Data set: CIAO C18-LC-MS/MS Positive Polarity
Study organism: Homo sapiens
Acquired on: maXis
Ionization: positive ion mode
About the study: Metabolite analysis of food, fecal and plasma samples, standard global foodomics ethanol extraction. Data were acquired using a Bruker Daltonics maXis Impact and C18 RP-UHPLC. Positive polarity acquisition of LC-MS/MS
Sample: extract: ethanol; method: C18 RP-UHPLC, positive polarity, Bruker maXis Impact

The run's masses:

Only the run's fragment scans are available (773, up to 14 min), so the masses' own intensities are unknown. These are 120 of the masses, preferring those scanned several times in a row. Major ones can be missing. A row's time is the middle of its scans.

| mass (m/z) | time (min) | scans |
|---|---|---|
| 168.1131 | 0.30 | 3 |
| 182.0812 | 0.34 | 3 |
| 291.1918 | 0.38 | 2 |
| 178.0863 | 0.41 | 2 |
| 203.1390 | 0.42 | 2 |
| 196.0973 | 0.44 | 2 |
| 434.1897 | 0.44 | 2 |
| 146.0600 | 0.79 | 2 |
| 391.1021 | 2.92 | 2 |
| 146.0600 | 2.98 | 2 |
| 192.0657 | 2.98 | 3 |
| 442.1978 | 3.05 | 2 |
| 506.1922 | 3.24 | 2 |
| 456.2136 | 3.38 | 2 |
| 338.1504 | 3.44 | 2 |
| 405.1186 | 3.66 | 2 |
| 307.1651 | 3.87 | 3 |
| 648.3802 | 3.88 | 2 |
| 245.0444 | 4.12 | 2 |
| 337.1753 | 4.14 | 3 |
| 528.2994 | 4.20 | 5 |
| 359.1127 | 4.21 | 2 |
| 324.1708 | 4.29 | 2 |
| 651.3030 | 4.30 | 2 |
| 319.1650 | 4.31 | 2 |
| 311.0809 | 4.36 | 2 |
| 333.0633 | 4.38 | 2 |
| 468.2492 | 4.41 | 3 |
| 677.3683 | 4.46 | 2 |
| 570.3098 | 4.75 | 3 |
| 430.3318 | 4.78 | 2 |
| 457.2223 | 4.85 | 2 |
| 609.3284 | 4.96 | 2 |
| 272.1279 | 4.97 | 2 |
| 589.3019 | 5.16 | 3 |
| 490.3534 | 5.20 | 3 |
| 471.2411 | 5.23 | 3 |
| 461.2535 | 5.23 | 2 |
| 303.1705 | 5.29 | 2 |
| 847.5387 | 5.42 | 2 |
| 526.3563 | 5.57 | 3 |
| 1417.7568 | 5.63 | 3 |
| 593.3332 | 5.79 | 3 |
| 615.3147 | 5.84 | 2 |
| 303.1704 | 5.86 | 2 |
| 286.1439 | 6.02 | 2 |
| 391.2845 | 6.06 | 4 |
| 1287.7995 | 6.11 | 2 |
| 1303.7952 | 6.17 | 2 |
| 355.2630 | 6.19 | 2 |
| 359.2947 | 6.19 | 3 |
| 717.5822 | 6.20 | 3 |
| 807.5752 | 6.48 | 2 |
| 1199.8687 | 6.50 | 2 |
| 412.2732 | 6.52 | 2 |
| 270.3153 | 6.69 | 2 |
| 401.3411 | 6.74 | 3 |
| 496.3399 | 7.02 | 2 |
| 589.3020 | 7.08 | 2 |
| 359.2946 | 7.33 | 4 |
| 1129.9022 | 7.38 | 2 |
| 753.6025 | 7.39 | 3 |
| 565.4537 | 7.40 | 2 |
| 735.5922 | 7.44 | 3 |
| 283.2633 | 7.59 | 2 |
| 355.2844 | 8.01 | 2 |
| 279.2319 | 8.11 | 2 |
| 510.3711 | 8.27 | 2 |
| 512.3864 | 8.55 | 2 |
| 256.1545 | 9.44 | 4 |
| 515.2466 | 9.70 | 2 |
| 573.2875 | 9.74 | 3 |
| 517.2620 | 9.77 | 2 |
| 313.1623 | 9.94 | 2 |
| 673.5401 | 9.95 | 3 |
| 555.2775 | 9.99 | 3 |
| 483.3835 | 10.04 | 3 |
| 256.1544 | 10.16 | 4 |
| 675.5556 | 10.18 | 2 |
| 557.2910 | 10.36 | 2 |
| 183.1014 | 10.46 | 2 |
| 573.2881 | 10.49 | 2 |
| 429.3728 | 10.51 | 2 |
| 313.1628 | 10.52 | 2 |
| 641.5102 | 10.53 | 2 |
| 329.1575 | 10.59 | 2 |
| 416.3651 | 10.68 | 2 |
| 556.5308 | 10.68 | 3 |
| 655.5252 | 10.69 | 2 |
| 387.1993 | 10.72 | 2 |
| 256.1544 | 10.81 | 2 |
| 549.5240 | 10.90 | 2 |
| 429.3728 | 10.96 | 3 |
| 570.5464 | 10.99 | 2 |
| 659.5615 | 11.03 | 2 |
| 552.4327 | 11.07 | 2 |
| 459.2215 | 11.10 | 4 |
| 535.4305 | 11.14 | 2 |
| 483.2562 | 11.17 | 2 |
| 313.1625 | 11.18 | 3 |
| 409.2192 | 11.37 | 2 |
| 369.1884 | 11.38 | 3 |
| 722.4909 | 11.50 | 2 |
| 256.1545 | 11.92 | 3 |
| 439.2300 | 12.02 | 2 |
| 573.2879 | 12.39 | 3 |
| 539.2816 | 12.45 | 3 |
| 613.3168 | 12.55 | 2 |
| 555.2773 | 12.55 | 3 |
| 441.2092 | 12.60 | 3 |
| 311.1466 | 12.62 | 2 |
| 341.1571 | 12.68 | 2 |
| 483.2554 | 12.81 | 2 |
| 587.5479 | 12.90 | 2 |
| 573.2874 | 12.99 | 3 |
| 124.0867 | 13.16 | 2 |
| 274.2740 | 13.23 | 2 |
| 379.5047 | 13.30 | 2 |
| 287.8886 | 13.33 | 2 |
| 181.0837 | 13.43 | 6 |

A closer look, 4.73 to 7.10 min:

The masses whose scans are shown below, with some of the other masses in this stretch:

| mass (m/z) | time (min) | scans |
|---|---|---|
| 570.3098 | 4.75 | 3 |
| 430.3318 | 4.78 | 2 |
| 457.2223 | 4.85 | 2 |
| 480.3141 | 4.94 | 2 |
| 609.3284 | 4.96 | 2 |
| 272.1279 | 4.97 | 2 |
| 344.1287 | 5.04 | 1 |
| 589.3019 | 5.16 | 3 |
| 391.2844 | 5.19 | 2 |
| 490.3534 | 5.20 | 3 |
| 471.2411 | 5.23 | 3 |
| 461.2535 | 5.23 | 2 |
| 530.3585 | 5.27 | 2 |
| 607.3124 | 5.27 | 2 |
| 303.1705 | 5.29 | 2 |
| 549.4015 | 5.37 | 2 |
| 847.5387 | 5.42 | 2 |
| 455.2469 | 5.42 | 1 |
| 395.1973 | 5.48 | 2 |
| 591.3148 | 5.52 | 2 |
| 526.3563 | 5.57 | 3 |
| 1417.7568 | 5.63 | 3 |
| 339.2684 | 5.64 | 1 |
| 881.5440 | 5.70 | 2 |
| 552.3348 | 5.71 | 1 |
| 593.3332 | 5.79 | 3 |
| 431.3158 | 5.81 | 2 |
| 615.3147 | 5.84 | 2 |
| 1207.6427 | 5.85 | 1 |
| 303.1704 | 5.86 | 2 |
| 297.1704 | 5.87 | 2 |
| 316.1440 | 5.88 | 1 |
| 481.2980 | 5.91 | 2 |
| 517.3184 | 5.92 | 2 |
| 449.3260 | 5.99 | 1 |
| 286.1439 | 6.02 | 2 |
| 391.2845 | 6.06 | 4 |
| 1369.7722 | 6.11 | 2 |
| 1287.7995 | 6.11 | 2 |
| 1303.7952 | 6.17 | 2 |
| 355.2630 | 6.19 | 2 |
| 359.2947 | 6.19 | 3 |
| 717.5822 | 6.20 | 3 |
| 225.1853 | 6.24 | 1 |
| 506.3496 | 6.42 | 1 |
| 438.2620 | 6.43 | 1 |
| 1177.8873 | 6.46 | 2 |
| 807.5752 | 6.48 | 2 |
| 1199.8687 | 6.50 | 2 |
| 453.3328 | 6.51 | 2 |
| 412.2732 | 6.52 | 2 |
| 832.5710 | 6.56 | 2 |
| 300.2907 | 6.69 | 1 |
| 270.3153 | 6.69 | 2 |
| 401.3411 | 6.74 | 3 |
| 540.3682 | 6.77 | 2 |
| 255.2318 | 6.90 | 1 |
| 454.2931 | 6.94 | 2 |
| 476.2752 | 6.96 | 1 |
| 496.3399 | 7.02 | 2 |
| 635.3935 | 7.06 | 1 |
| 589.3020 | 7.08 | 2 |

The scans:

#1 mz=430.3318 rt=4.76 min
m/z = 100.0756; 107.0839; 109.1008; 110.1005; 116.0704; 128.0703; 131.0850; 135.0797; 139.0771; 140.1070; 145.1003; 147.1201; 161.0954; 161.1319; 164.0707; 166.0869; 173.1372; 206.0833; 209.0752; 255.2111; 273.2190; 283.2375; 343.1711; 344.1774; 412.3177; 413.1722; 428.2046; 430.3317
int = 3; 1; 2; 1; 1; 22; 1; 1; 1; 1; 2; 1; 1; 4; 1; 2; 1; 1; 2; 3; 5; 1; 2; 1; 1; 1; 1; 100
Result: Ion formula C27H44NO3+; adduct and structure open.
Annotated peaks: m/z 430.3317 C27H44NO3+ (precursor) | m/z 255.2111 C19H27+ | m/z 166.0869 C9H12NO2+ | m/z 164.0707 C9H10NO2+ | m/z 161.1319 C12H17+ | m/z 161.0954 C11H13O+ | m/z 145.1003 C11H13+ | m/z 140.1070 C8H14NO+ | m/z 135.0797 C9H11O+ | m/z 131.0850 C10H11+ | m/z 128.0703 C6H10NO2+ | m/z 116.0704 C5H10NO2+ | m/z 109.1008 C8H13+ | m/z 100.0756 C5H10NO+

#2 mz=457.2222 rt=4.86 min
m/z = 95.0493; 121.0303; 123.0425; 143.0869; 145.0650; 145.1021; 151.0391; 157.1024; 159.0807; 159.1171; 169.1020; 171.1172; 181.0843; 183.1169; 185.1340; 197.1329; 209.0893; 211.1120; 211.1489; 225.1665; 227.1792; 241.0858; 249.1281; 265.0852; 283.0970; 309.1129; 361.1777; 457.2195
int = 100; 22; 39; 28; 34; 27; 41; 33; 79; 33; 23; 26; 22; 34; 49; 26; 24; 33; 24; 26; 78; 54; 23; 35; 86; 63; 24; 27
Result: Ion formula probably C26H33O7+.
Annotated peaks: m/z 457.2195 C26H33O7+ (precursor) | m/z 309.1129 C19H17O4+ | m/z 283.0970 C17H15O4+ | m/z 265.0852 C17H13O3+ | m/z 249.1281 C18H17O+ | m/z 241.0858 C15H13O3+ | m/z 227.1792 C17H23+ | m/z 211.1489 C16H19+ | m/z 211.1120 C15H15O+ | m/z 197.1329 C15H17+ | m/z 183.1169 C14H15+ | m/z 171.1172 C13H15+ | m/z 169.1020 C13H13+ | m/z 159.1171 C12H15+ | m/z 159.0807 C11H11O+ | m/z 151.0391 C8H7O3+ | m/z 145.1021 C11H13+ | m/z 145.0650 C10H9O+ | m/z 95.0493 C6H7O+
Candidates for C26H32O7 [M+H]+, with the chance of each: CC(=O)OC1C(c2ccc(=O)oc2)C2(C)CCC3C(CCC4CC(O)CCC43C=O)C23OC13 (12%) | something else (88%)

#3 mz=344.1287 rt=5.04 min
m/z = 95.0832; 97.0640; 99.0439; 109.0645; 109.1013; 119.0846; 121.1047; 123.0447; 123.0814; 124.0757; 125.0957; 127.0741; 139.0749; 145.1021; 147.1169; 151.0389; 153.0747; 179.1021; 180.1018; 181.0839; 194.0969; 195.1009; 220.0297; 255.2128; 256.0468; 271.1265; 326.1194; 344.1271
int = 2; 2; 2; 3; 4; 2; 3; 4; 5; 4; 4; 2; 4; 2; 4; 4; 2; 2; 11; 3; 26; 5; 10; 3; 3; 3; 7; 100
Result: Mass differences fit H2O to 326.1194. By mass alone: 151.0389 C8H7O3+, 147.1169 C11H15+, 124.0757 C7H10NO+, 109.1013 C8H13+, 109.0645 C7H9O+, 99.0439 C5H7O2+. Formula candidates: C15H24ClN3O2P+ 0.16. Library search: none.

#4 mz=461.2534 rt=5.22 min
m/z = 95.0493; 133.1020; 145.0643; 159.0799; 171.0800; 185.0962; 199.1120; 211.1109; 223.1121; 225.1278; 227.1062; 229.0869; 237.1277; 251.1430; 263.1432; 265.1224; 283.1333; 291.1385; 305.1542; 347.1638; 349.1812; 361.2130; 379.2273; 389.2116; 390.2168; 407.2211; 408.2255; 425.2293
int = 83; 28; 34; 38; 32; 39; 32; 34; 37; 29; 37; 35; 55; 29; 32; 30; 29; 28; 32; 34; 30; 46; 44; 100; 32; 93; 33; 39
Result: Ion C26H37O7+, likely [M+H]+ of C26H36O7; structure open.
Annotated peaks: m/z 407.2211 C26H31O4+ | m/z 389.2116 C26H29O3+ | m/z 379.2273 C25H31O3+ | m/z 349.1812 C23H25O3+ | m/z 347.1638 C23H23O3+ | m/z 283.1333 C18H19O3+ | m/z 251.1430 C18H19O+ | m/z 237.1277 C17H17O+ | m/z 229.0869 C14H13O3+ | m/z 227.1062 C15H15O2+ | m/z 225.1278 C16H17O+ | m/z 223.1121 C16H15O+ | m/z 199.1120 C14H15O+ | m/z 185.0962 C13H13O+ | m/z 171.0800 C12H11O+ | m/z 159.0799 C11H11O+ | m/z 145.0643 C10H9O+ | m/z 133.1020 C10H13+ | m/z 95.0493 C6H7O+
Candidates for C26H36O7 [M+H]+, with the chance of each: Tridesacetoxykhivorin, CC1(C)C(O)CC(O)C2(C)C1CC(O)C1(C)C2CCC2(C)C(c3ccoc3)OC(=O)C3OC321 (15%) | CC1(C)C(O)CC(O)C2(C)C1CC(=O)C1(C)C2CCC2(C)C(c3ccoc3)OC(=O)CC21O (5%) | something else (80%)

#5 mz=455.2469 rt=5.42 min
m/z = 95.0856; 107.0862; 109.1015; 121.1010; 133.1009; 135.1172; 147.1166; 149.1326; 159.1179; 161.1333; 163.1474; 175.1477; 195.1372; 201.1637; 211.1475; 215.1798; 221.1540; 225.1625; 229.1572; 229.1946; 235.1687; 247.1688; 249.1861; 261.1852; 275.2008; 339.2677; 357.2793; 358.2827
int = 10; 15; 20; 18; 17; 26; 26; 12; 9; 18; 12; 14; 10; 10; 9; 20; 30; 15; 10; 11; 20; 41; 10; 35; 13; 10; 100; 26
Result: Likely CC(CCC(=O)O)C1CCC2C3CCC4CC(OS(=O)(=O)O)CCC4(C)C3CC(O)C12C or a close isomer (C24H40O7S, [M+H-H2O]+).
Annotated peaks: m/z 357.2793 C24H37O2+ | m/z 275.2008 C18H27O2+ | m/z 261.1852 C17H25O2+ | m/z 249.1861 C16H25O2+ | m/z 247.1688 C16H23O2+ | m/z 235.1687 C15H23O2+ | m/z 229.1946 C17H25+ | m/z 221.1540 C14H21O2+ | m/z 215.1798 C16H23+ | m/z 211.1475 C16H19+ | m/z 201.1637 C15H21+ | m/z 195.1372 C12H19O2+ | m/z 175.1477 C13H19+ | m/z 163.1474 C12H19+ | m/z 161.1333 C12H17+ | m/z 159.1179 C12H15+ | m/z 149.1326 C11H17+ | m/z 147.1166 C11H15+ | m/z 135.1172 C10H15+ | m/z 133.1009 C10H13+ | m/z 109.1015 C8H13+ | m/z 107.0862 C8H11+ | m/z 95.0856 C7H11+
Candidates for C24H40O7S [M+H-H2O]+, with the chance of each: CC(CCC(=O)O)C1CCC2C3CCC4CC(OS(=O)(=O)O)CCC4(C)C3CC(O)C12C (18%) | deoxycholic acid sulfate, CC(CCC(=O)OS(=O)(=O)O)C1CCC2C3C(O)CC4CCCCC4(C)C3CC(O)C12C (3%) | something else (79%)

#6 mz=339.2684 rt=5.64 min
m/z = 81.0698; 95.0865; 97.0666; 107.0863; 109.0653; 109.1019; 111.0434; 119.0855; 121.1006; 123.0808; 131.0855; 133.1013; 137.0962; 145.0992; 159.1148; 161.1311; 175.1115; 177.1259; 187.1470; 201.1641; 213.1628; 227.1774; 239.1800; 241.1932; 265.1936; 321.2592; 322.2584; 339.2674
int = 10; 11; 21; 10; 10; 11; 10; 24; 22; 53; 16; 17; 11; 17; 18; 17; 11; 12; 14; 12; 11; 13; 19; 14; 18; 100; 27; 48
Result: Ion formula probably C24H35O+.

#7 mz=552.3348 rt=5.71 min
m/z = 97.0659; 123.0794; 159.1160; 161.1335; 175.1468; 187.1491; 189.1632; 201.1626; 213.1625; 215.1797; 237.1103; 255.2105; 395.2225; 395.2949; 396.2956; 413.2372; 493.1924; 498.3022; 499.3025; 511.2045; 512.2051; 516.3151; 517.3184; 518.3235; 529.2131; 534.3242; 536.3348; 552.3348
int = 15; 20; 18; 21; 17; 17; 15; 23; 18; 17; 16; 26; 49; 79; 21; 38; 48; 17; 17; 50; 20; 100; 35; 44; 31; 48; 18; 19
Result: Mass differences fit H2O to 534.3242, 2 H2O to 516.3151. No formula scored well. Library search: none.

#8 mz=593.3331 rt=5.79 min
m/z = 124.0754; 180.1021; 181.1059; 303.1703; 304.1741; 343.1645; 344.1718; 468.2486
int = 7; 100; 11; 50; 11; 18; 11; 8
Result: Tentatively Urobilinogen, CCC1=C(C)C(Cc2[nH]c(Cc3[nH]c(CC4NC(=O)C(C)=C4CC)c(C)c3CCC(=O)O)c(CCC(=O)O)c2C)NC1=O (C33H44N4O6, [M+H]+). Likely class: Tetrapyrroles and derivatives.
Annotated peaks: m/z 468.2486 C26H34N3O5+ | m/z 303.1703 C17H23N2O3+ | m/z 180.1021 C10H14NO2+ | m/z 124.0754 C7H10NO+
Candidates for C33H44N4O6 [M+H]+, with the chance of each: Urobilinogen, CCC1=C(C)C(Cc2[nH]c(Cc3[nH]c(CC4NC(=O)C(C)=C4CC)c(C)c3CCC(=O)O)c(CCC(=O)O)c2C)NC1=O (65%) | CCC1=C(C)C(Cc2[nH]c(Cc3[nH]c(CC4NC(=O)C(CC)=C4C)c(C)c3CCC(=O)O)c(CCC(=O)O)c2C)NC1=O (6%) | something else (29%)

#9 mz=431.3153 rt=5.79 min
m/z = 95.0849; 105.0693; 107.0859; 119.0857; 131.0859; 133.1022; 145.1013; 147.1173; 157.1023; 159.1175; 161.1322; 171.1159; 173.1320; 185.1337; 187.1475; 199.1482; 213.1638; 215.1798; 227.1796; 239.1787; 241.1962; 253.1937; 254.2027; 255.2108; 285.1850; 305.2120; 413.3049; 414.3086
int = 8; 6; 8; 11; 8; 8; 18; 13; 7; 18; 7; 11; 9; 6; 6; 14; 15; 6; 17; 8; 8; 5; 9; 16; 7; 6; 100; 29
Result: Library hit: CC(CCCC(CO)C(=O)O)C1CCC2C3C(O)CC4CC(O)CCC4(C)C3CC(O)C12C; C27H46O6; [M+H-2H2O]+.
Annotated peaks: m/z 413.3049 C27H41O3+ | m/z 305.2120 C19H29O3+ | m/z 285.1850 C19H25O2+ | m/z 255.2108 C19H27+ | m/z 241.1962 C18H25+ | m/z 239.1787 C18H23+ | m/z 227.1796 C17H23+ | m/z 215.1798 C16H23+ | m/z 213.1638 C16H21+ | m/z 199.1482 C15H19+ | m/z 187.1475 C14H19+ | m/z 173.1320 C13H17+ | m/z 161.1322 C12H17+ | m/z 159.1175 C12H15+ | m/z 157.1023 C12H13+ | m/z 147.1173 C11H15+ | m/z 145.1013 C11H13+ | m/z 133.1022 C10H13+ | m/z 131.0859 C10H11+ | m/z 119.0857 C9H11+ | m/z 107.0859 C8H11+ | m/z 105.0693 C8H9+ | m/z 95.0849 C7H11+

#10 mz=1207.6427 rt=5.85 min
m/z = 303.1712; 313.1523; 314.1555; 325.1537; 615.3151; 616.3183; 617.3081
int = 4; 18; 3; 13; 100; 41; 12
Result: Elutes with scan 8, and together they fit one molecule, C33H44N4O6, as [M+H]+ there and [2M+Na]+ here. The ion is then C66H88N8NaO12+.

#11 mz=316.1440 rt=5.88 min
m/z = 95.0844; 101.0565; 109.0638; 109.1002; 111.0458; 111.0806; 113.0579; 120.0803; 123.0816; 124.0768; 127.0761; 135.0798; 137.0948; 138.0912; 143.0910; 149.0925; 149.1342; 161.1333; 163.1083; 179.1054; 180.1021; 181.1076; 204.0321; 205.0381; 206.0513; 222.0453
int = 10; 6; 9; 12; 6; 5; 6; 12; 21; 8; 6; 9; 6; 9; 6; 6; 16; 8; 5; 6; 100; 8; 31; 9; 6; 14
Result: By mass alone: 149.0925 C5H13N2O3+, 138.0912 C8H12NO+, 111.0806 C7H11O+. No formula scored well. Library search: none.

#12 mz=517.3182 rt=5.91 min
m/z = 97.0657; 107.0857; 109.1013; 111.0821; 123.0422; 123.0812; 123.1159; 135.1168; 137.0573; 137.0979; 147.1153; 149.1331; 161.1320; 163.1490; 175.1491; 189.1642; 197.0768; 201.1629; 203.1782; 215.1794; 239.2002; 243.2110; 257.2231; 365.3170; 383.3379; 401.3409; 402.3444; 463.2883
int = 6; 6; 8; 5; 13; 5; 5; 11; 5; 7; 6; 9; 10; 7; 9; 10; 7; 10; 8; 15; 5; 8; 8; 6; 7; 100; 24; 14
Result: Ion C27H49O7S+, likely [M+H]+ of C27H48O7S; structure open.

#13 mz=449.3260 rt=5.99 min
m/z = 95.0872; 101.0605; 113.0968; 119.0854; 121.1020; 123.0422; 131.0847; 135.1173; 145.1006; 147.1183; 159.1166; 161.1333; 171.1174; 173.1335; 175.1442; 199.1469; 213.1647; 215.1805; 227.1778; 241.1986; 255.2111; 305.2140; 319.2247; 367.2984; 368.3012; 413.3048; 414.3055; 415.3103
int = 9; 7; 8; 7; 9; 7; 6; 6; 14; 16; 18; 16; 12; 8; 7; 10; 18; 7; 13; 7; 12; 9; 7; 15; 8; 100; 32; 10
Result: Likely CC(CCCC(CO)C(=O)O)C1CCC2C3C(O)CC4CC(O)CCC4(C)C3CC(O)C12C or a close isomer (C27H46O6, [M+H-H2O]+).
Annotated peaks: m/z 413.3048 C27H41O3+ | m/z 255.2111 C19H27+ | m/z 215.1805 C16H23+ | m/z 213.1647 C16H21+ | m/z 173.1335 C13H17+ | m/z 171.1174 C13H15+ | m/z 161.1333 C12H17+ | m/z 159.1166 C12H15+ | m/z 145.1006 C11H13+ | m/z 135.1173 C10H15+ | m/z 131.0847 C10H11+ | m/z 119.0854 C9H11+ | m/z 113.0968 C7H13O+ | m/z 101.0605 C5H9O2+

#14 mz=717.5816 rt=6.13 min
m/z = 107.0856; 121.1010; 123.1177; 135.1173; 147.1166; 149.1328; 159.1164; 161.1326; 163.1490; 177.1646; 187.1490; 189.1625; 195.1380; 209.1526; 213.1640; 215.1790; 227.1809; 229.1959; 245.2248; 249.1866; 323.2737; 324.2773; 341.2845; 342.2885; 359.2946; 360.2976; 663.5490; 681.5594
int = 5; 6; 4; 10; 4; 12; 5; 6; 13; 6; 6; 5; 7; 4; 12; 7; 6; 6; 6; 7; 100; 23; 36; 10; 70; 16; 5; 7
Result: The ion at 359.2946 would be the monomer if this is a proton-bound dimer. By mass alone: 161.1326 C12H17+, 149.1328 C11H17+, 135.1173 C10H15+. No formula scored well. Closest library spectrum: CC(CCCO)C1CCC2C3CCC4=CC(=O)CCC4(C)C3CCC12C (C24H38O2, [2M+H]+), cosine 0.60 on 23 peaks; too weak to name it.

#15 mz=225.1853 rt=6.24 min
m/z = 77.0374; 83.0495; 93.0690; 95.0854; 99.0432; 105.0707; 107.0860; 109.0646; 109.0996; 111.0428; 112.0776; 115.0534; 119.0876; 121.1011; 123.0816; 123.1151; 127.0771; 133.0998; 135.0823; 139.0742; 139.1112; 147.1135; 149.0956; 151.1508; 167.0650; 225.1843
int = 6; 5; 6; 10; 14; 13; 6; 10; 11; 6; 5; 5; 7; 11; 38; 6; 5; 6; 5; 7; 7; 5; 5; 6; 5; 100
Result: By mass alone: 109.0646 C7H9O+, 107.0860 C8H11+, 95.0854 C7H11+, 83.0495 C5H7O+. No formula scored well. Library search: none.

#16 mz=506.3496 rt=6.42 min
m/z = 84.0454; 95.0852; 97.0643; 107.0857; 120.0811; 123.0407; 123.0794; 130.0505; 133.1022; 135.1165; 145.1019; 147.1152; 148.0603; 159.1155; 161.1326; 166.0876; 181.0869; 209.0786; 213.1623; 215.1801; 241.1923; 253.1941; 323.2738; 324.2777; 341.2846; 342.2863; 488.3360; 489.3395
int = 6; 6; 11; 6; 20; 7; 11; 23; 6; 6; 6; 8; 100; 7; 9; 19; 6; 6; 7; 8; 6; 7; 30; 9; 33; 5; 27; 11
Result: By mass alone: 161.1326 C12H17+, 148.0603 C5H10NO4+, 135.1165 C10H15+, 120.0811 C8H10N+, 107.0857 C8H11+, 95.0852 C7H11+. Possible markers: 120.0811 (phenylalanine immonium). No formula scored well. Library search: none.

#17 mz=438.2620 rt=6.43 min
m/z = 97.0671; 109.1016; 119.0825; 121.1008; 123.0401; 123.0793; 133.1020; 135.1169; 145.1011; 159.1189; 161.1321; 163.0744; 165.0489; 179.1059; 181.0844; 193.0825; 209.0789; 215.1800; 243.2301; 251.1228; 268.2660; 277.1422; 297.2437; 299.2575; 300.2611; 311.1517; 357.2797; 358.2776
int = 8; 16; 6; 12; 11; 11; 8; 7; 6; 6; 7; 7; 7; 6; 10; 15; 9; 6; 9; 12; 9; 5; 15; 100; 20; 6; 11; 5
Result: Mass differences fit C2H8NO4P to 297.2437. By mass alone: 145.1011 C11H13+, 135.1169 C10H15+, 109.1016 C8H13+. No formula scored well. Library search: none.

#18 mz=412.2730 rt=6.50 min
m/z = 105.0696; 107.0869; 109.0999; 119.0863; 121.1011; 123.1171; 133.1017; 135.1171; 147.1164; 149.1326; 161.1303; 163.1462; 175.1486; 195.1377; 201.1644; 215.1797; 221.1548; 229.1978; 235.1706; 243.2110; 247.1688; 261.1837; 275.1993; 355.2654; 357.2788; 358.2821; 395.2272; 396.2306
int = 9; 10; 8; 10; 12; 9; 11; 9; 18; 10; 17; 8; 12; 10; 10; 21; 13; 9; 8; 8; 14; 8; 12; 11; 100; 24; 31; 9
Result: By mass alone: 149.1326 C11H17+, 135.1171 C10H15+, 133.1017 C10H13+, 123.1171 C9H15+, 105.0696 C8H9+. No formula scored well. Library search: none.

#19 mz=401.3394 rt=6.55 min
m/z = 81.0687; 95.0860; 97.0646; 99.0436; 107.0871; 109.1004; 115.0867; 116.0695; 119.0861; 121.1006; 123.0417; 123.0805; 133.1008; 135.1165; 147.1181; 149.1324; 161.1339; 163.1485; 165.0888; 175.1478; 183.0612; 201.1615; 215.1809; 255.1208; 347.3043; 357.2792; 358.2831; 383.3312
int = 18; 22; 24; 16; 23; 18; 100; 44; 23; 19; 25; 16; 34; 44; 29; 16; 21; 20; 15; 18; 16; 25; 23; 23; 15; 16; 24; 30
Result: By mass alone: 163.1485 C12H19+, 149.1324 C11H17+, 135.1165 C10H15+, 115.0867 C5H11N2O+, 97.0646 C6H9O+, 95.0860 C7H11+. No formula scored well. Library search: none.

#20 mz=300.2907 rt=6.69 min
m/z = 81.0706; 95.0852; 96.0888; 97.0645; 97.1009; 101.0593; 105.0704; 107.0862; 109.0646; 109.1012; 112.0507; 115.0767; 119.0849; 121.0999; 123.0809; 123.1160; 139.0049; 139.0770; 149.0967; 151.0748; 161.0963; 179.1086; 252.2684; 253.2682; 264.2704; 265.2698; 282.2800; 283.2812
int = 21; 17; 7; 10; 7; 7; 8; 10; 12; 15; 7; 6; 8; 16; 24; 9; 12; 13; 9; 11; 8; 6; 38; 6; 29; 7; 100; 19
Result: Ion formula probably C18H38NO2+. A better scan would help confirm this.
Annotated peaks: m/z 282.2800 C18H36NO+ | m/z 252.2684 C17H34N+ | m/z 123.1160 C9H15+ | m/z 119.0849 C9H11+ | m/z 109.1012 C8H13+ | m/z 109.0646 C7H9O+ | m/z 107.0862 C8H11+ | m/z 105.0704 C8H9+ | m/z 101.0593 C5H9O2+ | m/z 97.1009 C7H13+ | m/z 97.0645 C6H9O+ | m/z 95.0852 C7H11+ | m/z 81.0706 C6H9+

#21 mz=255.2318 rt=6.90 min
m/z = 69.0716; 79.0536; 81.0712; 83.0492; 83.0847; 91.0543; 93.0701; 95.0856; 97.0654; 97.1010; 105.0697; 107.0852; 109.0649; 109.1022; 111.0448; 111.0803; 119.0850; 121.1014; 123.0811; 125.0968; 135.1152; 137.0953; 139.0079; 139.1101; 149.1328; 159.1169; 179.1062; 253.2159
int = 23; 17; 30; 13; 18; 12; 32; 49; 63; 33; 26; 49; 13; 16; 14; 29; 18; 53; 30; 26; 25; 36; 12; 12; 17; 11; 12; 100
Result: Ion formula C16H31O2+; adduct and structure open.
Annotated peaks: m/z 137.0953 C9H13O+ | m/z 125.0968 C8H13O+ | m/z 119.0850 C9H11+ | m/z 111.0803 C7H11O+ | m/z 109.1022 C8H13+ | m/z 109.0649 C7H9O+ | m/z 107.0852 C8H11+ | m/z 105.0697 C8H9+ | m/z 97.1010 C7H13+ | m/z 97.0654 C6H9O+ | m/z 95.0856 C7H11+ | m/z 93.0701 C7H9+ | m/z 91.0543 C7H7+ | m/z 83.0847 C6H11+ | m/z 83.0492 C5H7O+ | m/z 79.0536 C6H7+

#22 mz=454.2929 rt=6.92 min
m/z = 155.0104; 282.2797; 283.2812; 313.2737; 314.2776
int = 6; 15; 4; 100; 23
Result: lysophosphatidylethanolamine; LPE 16:0; C21H44NO7P; [M+H]+. Branching and the place of the chain on the backbone are not determined.
Annotated peaks: m/z 313.2737 C19H37O3+ | m/z 282.2797 C18H36NO+ | m/z 155.0104 C3H8O5P+

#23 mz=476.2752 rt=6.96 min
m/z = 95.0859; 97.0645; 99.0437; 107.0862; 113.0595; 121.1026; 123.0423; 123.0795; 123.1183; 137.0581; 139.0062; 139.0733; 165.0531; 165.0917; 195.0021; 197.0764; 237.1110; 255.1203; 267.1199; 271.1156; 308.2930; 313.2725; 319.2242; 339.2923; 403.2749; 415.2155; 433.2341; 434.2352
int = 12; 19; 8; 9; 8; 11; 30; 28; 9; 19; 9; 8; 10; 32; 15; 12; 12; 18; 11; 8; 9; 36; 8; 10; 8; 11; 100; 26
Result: Comes out with scan 22, and the two masses fit one molecule, C21H44NO7P, as [M+H]+ there and [M+Na]+ here. Tentatively the lipid LPE 16:0 (C21H44NO7P, [M+Na]+).
Annotated peaks: m/z 433.2341 C19H39NaO7P+ | m/z 308.2930 C18H39NNaO+ | m/z 195.0021 C3H9NaO6P+ | m/z 165.0917 C10H13O2+ | m/z 139.0733 C6H12NaO2+ | m/z 137.0581 C6H10NaO2+ | m/z 113.0595 C6H9O2+ | m/z 107.0862 C8H11+ | m/z 99.0437 C5H7O2+ | m/z 97.0645 C6H9O+ | m/z 95.0859 C7H11+

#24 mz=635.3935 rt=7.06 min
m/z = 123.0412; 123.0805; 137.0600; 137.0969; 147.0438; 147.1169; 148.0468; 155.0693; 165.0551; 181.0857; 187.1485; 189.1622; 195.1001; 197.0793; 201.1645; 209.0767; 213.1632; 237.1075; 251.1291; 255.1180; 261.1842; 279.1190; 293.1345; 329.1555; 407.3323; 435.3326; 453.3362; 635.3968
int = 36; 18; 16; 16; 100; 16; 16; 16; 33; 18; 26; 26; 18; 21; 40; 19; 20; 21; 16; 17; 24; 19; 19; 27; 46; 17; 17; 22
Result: By mass alone: 147.1169 C11H15+, 137.0600 C8H9O2+. No formula scored well. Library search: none.

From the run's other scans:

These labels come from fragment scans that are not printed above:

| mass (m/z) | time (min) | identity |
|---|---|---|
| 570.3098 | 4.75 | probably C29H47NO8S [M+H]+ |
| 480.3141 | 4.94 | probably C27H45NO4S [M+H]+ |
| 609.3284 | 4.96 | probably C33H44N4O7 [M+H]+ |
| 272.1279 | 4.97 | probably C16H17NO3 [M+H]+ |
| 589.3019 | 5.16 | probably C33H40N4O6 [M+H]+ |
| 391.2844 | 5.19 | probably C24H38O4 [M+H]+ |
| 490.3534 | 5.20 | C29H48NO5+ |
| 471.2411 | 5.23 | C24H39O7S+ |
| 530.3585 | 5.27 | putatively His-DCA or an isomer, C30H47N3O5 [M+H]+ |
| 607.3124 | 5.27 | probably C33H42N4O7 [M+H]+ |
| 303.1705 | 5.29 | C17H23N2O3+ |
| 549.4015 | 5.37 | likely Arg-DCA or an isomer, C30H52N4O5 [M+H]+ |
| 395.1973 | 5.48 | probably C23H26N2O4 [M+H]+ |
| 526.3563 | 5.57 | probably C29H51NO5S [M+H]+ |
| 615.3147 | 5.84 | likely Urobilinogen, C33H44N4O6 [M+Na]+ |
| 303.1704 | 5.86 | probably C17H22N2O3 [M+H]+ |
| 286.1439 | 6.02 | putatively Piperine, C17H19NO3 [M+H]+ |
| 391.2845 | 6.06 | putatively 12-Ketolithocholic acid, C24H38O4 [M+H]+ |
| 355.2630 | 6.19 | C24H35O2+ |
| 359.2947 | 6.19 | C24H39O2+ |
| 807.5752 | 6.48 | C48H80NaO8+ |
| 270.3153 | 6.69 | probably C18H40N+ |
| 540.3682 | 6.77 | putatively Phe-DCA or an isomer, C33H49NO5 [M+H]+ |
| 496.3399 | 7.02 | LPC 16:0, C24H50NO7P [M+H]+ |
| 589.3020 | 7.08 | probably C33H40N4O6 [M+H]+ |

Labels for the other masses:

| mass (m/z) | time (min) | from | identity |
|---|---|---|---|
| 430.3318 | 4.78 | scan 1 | C27H44NO3+ |
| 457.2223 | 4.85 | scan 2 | tentatively C26H33O7+ |
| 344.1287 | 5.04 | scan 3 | unknown |
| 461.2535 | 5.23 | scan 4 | probably C26H36O7 [M+H]+ |
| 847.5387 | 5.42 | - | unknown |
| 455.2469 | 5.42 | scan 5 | likely CC(CCC(=O)O)C1CCC2C3CCC4CC(OS(=O)(=O)O)CCC4(C)C3CC(O)C12C or an isomer, C24H40O7S [M+H-H2O]+ |
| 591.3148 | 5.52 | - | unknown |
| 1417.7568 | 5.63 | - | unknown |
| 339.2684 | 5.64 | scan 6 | tentatively C24H35O+ |
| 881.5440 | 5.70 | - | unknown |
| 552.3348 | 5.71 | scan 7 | unknown |
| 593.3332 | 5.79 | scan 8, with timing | probably [M+H]+ of the molecule that gives 615.3147 (likely Urobilinogen) |
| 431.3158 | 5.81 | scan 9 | putatively CC(CCCC(CO)C(=O)O)C1CCC2C3C(O)CC4CC(O)CCC4(C)C3CC(O)C12C, C27H46O6 [M+H-2H2O]+ |
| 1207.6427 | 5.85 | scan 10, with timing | probably [2M+Na]+ of the molecule that gives 615.3147 (likely Urobilinogen) |
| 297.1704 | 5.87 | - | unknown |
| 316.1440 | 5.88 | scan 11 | unknown |
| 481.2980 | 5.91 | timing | probably [M+H-2H2O]+ of the molecule that gives 517.3184 (C27H48O7S) |
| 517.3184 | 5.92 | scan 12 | probably C27H48O7S [M+H]+ |
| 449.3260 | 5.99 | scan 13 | likely CC(CCCC(CO)C(=O)O)C1CCC2C3C(O)CC4CC(O)CCC4(C)C3CC(O)C12C or an isomer, C27H46O6 [M+H-H2O]+ |
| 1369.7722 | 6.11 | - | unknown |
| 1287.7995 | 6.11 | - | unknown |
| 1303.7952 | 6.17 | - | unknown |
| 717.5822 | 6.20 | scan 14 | unknown |
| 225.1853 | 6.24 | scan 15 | unknown |
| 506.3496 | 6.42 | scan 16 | unknown |
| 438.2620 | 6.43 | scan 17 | unknown |
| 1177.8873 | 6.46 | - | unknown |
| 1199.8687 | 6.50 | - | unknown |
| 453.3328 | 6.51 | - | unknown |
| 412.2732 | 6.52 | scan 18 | unknown |
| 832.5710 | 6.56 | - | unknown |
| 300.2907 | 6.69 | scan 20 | tentatively C18H38NO2+ |
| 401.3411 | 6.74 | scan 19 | unknown |
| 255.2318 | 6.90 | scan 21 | C16H31O2+ |
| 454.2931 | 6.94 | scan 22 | LPE 16:0, C21H44NO7P [M+H]+ |
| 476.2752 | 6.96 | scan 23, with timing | probably [M+Na]+ of the molecule that gives 454.2931 (LPE 16:0) |
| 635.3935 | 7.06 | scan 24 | unknown |

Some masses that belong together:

- At 5.84 min, 3 masses probably come from one molecule, likely Urobilinogen (C33H44N4O6): 615.3147 [M+Na]+, 593.3332 [M+H]+ and 1207.6427 [2M+Na]+.
- At 5.92 min, 2 masses probably come from one molecule, C27H48O7S: 517.3184 [M+H]+ and 481.2980 [M+H-2H2O]+.
- At 6.94 min, 2 masses probably come from one molecule, LPE 16:0 (C21H44NO7P): 454.2931 [M+H]+ and 476.2752 [M+Na]+.